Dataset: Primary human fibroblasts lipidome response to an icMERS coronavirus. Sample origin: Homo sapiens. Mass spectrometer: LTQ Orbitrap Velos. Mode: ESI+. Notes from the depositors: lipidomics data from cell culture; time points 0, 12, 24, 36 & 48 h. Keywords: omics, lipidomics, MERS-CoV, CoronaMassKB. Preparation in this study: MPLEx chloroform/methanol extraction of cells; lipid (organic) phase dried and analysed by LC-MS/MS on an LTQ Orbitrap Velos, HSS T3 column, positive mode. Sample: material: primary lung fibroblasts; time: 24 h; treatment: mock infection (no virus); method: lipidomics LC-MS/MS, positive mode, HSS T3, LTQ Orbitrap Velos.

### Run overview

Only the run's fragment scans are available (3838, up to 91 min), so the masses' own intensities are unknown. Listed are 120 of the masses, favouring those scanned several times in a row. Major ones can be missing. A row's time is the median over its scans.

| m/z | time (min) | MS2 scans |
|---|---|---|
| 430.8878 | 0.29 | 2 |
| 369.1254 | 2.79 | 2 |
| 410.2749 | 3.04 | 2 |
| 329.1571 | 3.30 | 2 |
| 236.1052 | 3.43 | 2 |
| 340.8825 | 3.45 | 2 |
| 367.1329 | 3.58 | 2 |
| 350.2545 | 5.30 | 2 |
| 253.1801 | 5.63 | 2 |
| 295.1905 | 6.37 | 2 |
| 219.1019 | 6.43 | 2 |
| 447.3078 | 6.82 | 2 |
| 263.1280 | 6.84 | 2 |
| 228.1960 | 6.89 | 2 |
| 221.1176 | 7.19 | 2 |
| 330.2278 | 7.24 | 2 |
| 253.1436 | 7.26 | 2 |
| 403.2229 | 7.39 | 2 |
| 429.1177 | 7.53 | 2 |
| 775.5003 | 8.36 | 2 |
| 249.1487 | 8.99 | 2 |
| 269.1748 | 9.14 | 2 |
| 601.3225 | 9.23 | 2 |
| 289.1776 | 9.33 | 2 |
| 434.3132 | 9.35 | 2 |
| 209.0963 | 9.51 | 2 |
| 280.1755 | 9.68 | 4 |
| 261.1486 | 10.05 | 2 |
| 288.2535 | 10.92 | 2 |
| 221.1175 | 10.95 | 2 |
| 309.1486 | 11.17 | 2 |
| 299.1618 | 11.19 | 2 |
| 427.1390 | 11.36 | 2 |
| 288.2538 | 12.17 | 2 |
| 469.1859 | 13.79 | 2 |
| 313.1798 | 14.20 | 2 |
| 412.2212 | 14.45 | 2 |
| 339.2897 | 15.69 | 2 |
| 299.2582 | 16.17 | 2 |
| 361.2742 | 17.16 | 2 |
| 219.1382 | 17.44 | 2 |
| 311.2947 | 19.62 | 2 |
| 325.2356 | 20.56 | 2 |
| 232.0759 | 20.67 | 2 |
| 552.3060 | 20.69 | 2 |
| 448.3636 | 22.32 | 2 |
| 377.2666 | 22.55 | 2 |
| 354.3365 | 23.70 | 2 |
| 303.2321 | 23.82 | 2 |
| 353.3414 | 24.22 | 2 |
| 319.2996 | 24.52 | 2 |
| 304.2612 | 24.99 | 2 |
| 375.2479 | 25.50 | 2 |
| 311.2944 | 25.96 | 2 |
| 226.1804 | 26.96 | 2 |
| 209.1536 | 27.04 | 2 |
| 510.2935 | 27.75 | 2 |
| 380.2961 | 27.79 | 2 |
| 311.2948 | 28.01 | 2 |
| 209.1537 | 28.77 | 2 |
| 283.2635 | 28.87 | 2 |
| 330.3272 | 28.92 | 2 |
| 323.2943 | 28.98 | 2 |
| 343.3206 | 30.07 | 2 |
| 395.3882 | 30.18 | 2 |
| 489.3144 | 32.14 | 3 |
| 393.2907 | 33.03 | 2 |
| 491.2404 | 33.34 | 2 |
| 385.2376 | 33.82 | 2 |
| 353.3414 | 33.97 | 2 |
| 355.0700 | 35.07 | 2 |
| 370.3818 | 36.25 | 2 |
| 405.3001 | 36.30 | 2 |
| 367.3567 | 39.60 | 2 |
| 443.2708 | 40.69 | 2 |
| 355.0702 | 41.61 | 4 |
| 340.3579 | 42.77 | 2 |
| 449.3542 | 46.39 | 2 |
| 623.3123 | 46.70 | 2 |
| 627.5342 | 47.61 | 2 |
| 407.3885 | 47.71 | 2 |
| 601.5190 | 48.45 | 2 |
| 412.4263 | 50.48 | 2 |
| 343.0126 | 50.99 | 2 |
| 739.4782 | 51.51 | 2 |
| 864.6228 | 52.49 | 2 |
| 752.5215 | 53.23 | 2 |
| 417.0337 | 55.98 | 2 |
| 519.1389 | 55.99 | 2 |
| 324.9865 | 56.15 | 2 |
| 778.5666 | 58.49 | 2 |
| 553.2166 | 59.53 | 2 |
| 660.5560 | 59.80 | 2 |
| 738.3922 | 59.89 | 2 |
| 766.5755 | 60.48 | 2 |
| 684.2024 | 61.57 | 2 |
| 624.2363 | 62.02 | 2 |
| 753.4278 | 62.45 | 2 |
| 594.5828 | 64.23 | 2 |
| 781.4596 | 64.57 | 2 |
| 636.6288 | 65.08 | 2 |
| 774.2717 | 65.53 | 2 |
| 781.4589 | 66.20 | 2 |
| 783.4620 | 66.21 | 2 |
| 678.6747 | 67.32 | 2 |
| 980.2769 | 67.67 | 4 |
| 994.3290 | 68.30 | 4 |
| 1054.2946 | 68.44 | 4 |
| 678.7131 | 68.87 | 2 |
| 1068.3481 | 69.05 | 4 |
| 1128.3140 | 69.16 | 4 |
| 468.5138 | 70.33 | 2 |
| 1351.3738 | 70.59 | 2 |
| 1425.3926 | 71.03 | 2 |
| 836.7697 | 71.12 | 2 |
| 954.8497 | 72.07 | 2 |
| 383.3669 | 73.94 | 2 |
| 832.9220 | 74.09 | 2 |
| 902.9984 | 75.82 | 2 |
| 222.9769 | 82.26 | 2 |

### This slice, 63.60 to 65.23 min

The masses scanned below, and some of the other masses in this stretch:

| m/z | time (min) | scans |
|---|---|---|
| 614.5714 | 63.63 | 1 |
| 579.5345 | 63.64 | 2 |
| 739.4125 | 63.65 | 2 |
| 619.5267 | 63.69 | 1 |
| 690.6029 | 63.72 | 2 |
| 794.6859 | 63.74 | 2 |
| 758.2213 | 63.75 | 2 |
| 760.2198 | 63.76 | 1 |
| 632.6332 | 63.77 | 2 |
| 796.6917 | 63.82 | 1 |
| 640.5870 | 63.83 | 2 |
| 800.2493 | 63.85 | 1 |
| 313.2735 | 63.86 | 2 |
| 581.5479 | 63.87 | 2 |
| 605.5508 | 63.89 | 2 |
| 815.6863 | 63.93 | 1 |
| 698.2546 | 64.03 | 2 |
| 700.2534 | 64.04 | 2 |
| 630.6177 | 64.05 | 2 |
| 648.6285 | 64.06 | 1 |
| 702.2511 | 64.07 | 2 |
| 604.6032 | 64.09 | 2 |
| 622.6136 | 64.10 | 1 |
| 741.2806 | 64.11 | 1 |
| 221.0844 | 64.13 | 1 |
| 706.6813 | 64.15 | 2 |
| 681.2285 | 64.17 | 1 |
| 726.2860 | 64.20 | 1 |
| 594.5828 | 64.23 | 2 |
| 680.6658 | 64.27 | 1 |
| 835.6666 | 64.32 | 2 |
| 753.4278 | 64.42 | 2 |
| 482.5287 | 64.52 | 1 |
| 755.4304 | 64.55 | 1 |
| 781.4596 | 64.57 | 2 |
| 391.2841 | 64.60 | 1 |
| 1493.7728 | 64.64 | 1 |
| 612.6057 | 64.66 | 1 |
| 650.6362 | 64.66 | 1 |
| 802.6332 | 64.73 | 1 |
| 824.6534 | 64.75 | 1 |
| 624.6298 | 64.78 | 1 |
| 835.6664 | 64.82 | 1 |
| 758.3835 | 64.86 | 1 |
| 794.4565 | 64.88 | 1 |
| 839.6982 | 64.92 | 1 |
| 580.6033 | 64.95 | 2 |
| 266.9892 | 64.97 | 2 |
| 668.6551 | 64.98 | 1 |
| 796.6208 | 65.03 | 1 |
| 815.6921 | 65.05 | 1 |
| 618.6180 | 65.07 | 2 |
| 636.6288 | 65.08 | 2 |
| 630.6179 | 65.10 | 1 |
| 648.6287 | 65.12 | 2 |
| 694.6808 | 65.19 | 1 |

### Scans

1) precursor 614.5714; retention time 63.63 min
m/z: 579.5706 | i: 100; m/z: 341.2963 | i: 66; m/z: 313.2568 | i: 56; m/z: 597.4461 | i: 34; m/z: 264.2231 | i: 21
The ion is C37H76NO5+. This scan alone may not settle the call. Much of the strong signal is not assigned to this ion.

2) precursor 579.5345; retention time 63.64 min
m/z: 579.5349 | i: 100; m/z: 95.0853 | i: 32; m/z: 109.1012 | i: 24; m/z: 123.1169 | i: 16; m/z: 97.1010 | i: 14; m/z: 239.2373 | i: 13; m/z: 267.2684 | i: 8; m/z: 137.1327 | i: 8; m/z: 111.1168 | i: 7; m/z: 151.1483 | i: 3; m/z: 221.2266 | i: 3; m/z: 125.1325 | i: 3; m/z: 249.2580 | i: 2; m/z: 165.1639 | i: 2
Best ion formula, uncertain: C37H71O4+.
Peak assignments: 95.0853 C7H11+; 97.1010 C7H13+; 109.1012 C8H13+; 111.1168 C8H15+; 123.1169 C9H15+; 125.1325 C9H17+; 137.1327 C10H17+; 151.1483 C11H19+; 165.1639 C12H21+; 221.2266 C16H29+; 239.2373 C16H31O+; 249.2580 C18H33+; 267.2684 C18H35O+; 579.5349 C37H71O4+ (precursor)

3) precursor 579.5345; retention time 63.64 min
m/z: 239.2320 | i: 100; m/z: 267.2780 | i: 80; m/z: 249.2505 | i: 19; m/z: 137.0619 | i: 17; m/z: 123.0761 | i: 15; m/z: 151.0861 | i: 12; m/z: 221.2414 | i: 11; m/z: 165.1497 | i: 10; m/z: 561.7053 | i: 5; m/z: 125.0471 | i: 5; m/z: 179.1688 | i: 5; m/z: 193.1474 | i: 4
The ion is C37H71O4+. This scan alone may not settle the call.

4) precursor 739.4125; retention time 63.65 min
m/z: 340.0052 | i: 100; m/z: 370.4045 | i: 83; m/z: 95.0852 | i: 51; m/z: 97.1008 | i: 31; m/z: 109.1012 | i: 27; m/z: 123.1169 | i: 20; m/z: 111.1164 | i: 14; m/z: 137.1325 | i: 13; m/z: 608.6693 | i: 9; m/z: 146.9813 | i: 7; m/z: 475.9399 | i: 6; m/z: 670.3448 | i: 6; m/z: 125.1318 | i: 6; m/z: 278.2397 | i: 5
By mass alone: 137.1325 C10H17+, 125.1318 C9H17+, 123.1169 C9H15+, 111.1164 C8H15+, 109.1012 C8H13+, 97.1008 C7H13+, 95.0852 C7H11+.

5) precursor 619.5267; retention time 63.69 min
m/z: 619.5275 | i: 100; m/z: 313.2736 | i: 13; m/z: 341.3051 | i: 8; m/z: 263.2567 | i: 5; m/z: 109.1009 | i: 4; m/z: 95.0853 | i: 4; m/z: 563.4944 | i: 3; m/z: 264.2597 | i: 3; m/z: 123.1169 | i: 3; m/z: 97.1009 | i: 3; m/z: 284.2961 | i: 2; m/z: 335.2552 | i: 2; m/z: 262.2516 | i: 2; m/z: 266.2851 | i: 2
Best ion formula, uncertain: C37H72NaO5+.
Peak assignments: 95.0853 C7H11+; 97.1009 C7H13+; 109.1009 C8H13+; 123.1169 C9H15+; 313.2736 C19H37O3+; 335.2552 C19H36NaO3+; 341.3051 C21H41O3+; 619.5275 C37H72NaO5+ (precursor)

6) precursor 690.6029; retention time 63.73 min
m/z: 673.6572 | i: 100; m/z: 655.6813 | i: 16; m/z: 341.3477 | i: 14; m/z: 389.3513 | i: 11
Reads as inorganic or metal-containing ion. Estimated probability 0.80.

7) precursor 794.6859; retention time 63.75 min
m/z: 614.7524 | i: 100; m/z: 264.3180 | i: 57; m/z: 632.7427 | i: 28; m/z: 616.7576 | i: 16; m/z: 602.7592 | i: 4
The ion is C48H92NO7+. This scan alone may not settle the call. Much of the strong signal is not assigned to this ion.

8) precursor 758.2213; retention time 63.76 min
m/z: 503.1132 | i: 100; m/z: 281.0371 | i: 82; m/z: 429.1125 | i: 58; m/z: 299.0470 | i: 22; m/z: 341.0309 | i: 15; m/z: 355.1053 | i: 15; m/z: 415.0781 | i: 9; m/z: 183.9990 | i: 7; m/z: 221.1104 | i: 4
Reads as siloxane background ion. This scan alone may not settle the call. Estimated probability 0.93.

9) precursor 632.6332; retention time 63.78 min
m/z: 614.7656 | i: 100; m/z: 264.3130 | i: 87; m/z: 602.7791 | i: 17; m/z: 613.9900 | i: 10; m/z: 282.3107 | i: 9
Best ion formula, uncertain: C42H82NO2+. This scan alone may not settle the call. Much of the strong signal is not assigned to this ion.

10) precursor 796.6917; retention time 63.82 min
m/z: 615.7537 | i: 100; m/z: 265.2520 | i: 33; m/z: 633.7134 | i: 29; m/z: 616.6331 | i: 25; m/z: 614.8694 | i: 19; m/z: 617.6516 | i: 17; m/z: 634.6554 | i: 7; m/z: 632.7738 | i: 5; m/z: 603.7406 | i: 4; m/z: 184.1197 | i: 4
Best ion formula, uncertain: C48H92NO7+. The selected precursor is its M+2 isotope peak.

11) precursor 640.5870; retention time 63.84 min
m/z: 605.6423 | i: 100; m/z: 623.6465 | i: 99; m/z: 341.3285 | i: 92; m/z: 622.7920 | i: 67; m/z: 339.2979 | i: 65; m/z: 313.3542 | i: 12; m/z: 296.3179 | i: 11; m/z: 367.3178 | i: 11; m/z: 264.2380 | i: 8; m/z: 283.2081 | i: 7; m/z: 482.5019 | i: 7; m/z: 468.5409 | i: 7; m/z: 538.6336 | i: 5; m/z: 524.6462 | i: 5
Best ion formula, uncertain: C39H78NO5+. Much of the strong signal is not assigned to this ion.

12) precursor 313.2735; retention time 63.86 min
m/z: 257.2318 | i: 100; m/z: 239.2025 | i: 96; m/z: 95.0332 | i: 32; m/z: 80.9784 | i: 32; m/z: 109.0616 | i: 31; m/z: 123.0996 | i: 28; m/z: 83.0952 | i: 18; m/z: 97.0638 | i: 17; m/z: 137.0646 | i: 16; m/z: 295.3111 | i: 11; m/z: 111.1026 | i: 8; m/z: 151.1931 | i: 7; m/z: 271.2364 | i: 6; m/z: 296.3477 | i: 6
The ion is C19H37O3+. This scan alone may not settle the call. Much of the strong signal is not assigned to this ion.

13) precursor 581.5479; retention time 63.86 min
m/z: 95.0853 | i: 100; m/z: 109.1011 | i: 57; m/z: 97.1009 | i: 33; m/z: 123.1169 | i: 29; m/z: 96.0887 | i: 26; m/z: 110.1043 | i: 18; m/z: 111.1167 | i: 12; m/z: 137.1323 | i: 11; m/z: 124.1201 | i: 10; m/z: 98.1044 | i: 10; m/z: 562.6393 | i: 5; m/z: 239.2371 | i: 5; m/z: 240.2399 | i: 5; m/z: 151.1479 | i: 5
Ranked ion formulas (unconfirmed): C37H73O4+ 0.20. By mass alone: 137.1323 C10H17+, 123.1169 C9H15+, 111.1167 C8H15+, 109.1011 C8H13+, 97.1009 C7H13+, 95.0853 C7H11+.

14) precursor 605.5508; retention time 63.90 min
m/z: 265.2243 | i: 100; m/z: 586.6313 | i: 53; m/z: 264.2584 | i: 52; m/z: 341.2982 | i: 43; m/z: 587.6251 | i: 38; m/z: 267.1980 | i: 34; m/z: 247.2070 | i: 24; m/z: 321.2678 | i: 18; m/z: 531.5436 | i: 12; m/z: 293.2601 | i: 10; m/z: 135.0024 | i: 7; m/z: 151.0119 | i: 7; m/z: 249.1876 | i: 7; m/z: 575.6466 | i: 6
Best ion formula, uncertain: C39H73O4+.

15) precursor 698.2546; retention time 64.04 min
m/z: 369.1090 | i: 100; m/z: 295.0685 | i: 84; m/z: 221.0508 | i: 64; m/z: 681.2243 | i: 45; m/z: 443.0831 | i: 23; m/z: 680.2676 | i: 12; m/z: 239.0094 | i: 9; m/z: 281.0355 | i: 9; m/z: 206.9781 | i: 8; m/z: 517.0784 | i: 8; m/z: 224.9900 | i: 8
Reads as siloxane background ion. This scan alone may not settle the call. Estimated probability 0.93.

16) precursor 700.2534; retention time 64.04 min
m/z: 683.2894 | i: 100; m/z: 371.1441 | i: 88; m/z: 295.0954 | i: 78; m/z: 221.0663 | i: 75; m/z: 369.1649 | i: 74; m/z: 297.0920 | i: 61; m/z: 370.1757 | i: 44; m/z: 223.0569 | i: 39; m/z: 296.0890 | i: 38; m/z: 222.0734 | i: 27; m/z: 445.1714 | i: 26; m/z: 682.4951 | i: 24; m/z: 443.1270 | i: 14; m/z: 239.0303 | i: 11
Reads as siloxane background ion. This scan alone may not settle the call. Estimated probability 0.93.

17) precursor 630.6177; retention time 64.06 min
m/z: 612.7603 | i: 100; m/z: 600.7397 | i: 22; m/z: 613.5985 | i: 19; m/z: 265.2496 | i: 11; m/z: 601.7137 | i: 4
Reads as inorganic or metal-containing ion. Estimated probability 0.80.

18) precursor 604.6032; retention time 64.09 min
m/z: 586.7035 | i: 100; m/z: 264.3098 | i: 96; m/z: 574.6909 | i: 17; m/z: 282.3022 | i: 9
The ion is C40H78NO2+. This scan alone may not settle the call. Much of the strong signal is not assigned to this ion.

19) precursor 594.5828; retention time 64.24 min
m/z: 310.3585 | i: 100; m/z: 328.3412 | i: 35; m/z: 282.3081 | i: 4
The ion is C38H76NO3+. Estimated probability 0.98. Class: Fatty Acyls. This scan alone may not settle the call.

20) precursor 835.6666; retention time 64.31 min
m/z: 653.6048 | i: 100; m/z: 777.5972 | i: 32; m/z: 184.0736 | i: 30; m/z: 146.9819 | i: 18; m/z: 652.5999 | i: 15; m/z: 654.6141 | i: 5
The ion is C47H93N2NaO6P+.

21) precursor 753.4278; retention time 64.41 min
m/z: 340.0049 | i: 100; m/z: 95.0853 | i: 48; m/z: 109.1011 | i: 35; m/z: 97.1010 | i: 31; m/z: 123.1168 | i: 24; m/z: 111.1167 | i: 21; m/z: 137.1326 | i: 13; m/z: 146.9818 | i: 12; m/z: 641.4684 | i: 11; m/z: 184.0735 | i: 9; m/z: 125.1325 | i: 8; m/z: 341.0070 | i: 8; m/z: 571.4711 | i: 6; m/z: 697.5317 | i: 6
By mass alone: 137.1326 C10H17+, 125.1325 C9H17+, 123.1168 C9H15+, 111.1167 C8H15+, 109.1011 C8H13+, 97.1010 C7H13+, 95.0853 C7H11+.

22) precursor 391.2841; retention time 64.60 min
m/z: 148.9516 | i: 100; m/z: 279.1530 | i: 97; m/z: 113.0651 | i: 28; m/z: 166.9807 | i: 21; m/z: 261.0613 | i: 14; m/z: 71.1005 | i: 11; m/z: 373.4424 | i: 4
Best ion formula, uncertain: C24H39O4+. This scan alone may not settle the call. Much of the strong signal is not assigned to this ion.

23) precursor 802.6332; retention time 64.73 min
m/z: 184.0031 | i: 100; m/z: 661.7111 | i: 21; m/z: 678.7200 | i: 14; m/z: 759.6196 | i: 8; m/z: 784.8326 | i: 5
Best ion formula, uncertain: C45H89NO8P+. This scan alone may not settle the call.

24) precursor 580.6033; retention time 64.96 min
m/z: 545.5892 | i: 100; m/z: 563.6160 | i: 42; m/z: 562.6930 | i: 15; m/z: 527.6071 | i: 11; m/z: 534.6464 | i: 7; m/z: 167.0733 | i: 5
Likely formula C38H77NO2 ([M+H]+, ion C38H78NO2+). This scan alone may not settle the call. Estimated probability 0.87.

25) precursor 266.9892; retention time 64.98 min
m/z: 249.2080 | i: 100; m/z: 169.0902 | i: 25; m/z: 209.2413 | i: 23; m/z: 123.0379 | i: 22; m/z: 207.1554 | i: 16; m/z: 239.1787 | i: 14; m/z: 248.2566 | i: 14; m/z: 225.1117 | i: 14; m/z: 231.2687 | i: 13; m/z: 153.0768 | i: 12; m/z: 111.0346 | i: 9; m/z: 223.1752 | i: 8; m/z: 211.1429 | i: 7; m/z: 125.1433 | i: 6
Reads as inorganic or metal-containing ion. This scan alone may not settle the call. Estimated probability 0.78.

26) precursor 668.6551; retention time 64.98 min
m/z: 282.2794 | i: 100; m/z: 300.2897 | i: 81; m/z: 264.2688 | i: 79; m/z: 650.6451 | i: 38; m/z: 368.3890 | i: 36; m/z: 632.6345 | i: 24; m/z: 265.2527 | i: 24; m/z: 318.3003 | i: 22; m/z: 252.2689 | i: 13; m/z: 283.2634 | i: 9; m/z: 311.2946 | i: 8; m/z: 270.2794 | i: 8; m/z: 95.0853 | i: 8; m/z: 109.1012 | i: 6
Likely the lipid Cer 42:0;O3 (C42H85NO4, [M+H]+). Estimated probability 0.71.
Peak assignments: 95.0853 C7H11+; 109.1012 C8H13+; 252.2689 C17H34N+; 264.2688 C18H34N+; 265.2527 C18H33O+; 270.2794 C17H36NO+; 282.2794 C18H36NO+; 283.2634 C18H35O2+; 300.2897 C18H38NO2+; 311.2946 C20H39O2+; 318.3003 C18H40NO3+; 368.3890 C24H50NO+; 632.6345 C42H82NO2+; 650.6451 C42H84NO3+

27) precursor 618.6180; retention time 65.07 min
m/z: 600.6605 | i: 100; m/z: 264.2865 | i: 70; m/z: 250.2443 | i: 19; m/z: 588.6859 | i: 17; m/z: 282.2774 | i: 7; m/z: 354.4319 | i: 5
Reads as inorganic or metal-containing ion. Estimated probability 0.80.

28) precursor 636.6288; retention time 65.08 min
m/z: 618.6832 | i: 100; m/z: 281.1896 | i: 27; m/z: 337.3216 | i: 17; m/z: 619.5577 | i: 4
Best ion formula, uncertain: C41H82NO3+. This scan alone may not settle the call. Much of the strong signal is not assigned to this ion.

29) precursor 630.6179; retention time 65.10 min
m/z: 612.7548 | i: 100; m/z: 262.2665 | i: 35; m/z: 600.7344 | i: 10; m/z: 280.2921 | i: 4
Best ion formula, uncertain: C42H80NO2+. This scan alone may not settle the call. Much of the strong signal is not assigned to this ion.

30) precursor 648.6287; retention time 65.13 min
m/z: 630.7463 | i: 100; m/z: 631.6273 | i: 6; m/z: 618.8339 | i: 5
The ion is C42H82NO3+. This scan alone may not settle the call. Much of the strong signal is not assigned to this ion.

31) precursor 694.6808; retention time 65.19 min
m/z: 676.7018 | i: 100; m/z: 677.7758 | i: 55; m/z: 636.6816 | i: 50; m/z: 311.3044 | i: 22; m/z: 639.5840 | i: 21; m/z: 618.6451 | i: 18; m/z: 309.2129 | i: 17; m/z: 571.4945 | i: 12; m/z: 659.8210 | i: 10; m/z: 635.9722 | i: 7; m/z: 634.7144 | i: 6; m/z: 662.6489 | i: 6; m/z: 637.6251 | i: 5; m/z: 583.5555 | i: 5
Reads as inorganic or metal-containing ion. Estimated probability 0.65.

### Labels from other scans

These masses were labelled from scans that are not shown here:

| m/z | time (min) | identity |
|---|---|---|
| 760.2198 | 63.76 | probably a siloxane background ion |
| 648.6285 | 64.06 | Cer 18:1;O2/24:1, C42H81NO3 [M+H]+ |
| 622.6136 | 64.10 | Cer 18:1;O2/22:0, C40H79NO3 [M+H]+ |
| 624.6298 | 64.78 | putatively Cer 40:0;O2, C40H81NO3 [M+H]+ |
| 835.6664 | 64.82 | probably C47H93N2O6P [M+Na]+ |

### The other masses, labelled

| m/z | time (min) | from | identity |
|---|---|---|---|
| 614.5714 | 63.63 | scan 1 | probably C37H76NO5+ (the spectrum may be mixed) |
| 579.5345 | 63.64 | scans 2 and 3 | tentatively C37H71O4+ |
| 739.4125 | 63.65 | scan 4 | no label |
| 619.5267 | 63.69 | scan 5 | tentatively C37H72NaO5+ |
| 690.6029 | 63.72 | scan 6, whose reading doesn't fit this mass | no label |
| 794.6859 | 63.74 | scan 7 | probably C48H92NO7+ (the spectrum may be mixed) |
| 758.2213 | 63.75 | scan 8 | probably a siloxane background ion |
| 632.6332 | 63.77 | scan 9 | tentatively C42H82NO2+ (the spectrum may be mixed) |
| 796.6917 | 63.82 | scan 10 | perhaps an isotope peak of C48H92NO7+ |
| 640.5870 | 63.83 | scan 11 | tentatively C39H78NO5+ (the spectrum may be mixed) |
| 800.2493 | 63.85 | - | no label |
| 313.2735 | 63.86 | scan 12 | probably C19H37O3+ (the spectrum may be mixed) |
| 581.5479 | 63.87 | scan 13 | no label |
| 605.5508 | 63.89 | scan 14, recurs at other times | tentatively C39H73O4+ (perhaps background, or a peak's tail) |
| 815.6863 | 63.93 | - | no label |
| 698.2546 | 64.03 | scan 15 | probably a siloxane background ion |
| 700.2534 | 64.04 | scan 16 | probably a siloxane background ion |
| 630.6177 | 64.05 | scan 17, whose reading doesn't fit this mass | no label |
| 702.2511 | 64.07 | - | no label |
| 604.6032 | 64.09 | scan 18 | probably C40H78NO2+ (the spectrum may be mixed) |
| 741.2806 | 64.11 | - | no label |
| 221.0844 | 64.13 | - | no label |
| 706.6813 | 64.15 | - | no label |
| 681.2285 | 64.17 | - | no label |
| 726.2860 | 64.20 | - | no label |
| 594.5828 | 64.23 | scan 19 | probably C38H76NO3+ |
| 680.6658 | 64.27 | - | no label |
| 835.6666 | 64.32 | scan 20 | probably C47H93N2NaO6P+ |
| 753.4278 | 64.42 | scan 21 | no label |
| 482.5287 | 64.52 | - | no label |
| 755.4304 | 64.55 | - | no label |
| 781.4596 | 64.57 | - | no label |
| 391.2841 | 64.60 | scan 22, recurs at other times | tentatively C24H39O4+ (the spectrum may be mixed) (perhaps background, or a peak's tail) |
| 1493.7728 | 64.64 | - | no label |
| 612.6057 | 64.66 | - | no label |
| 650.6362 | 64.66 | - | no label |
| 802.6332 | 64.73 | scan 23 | tentatively C45H89NO8P+ |
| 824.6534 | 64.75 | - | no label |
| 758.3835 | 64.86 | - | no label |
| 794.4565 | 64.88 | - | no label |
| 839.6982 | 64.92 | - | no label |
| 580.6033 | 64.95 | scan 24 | probably C38H77NO2 [M+H]+ |
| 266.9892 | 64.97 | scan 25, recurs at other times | probably an inorganic or metal-containing ion (perhaps background, or a peak's tail) |
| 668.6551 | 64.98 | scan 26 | likely Cer 42:0;O3, C42H85NO4 [M+H]+ |
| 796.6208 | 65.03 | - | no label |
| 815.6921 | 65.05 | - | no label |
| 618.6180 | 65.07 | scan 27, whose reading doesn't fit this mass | no label |
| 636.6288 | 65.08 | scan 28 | tentatively C41H82NO3+ (the spectrum may be mixed) |
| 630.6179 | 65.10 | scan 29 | tentatively C42H80NO2+ (the spectrum may be mixed) |
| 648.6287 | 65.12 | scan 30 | probably C42H82NO3+ (the spectrum may be mixed) |
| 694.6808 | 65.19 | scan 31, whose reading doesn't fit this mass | no label |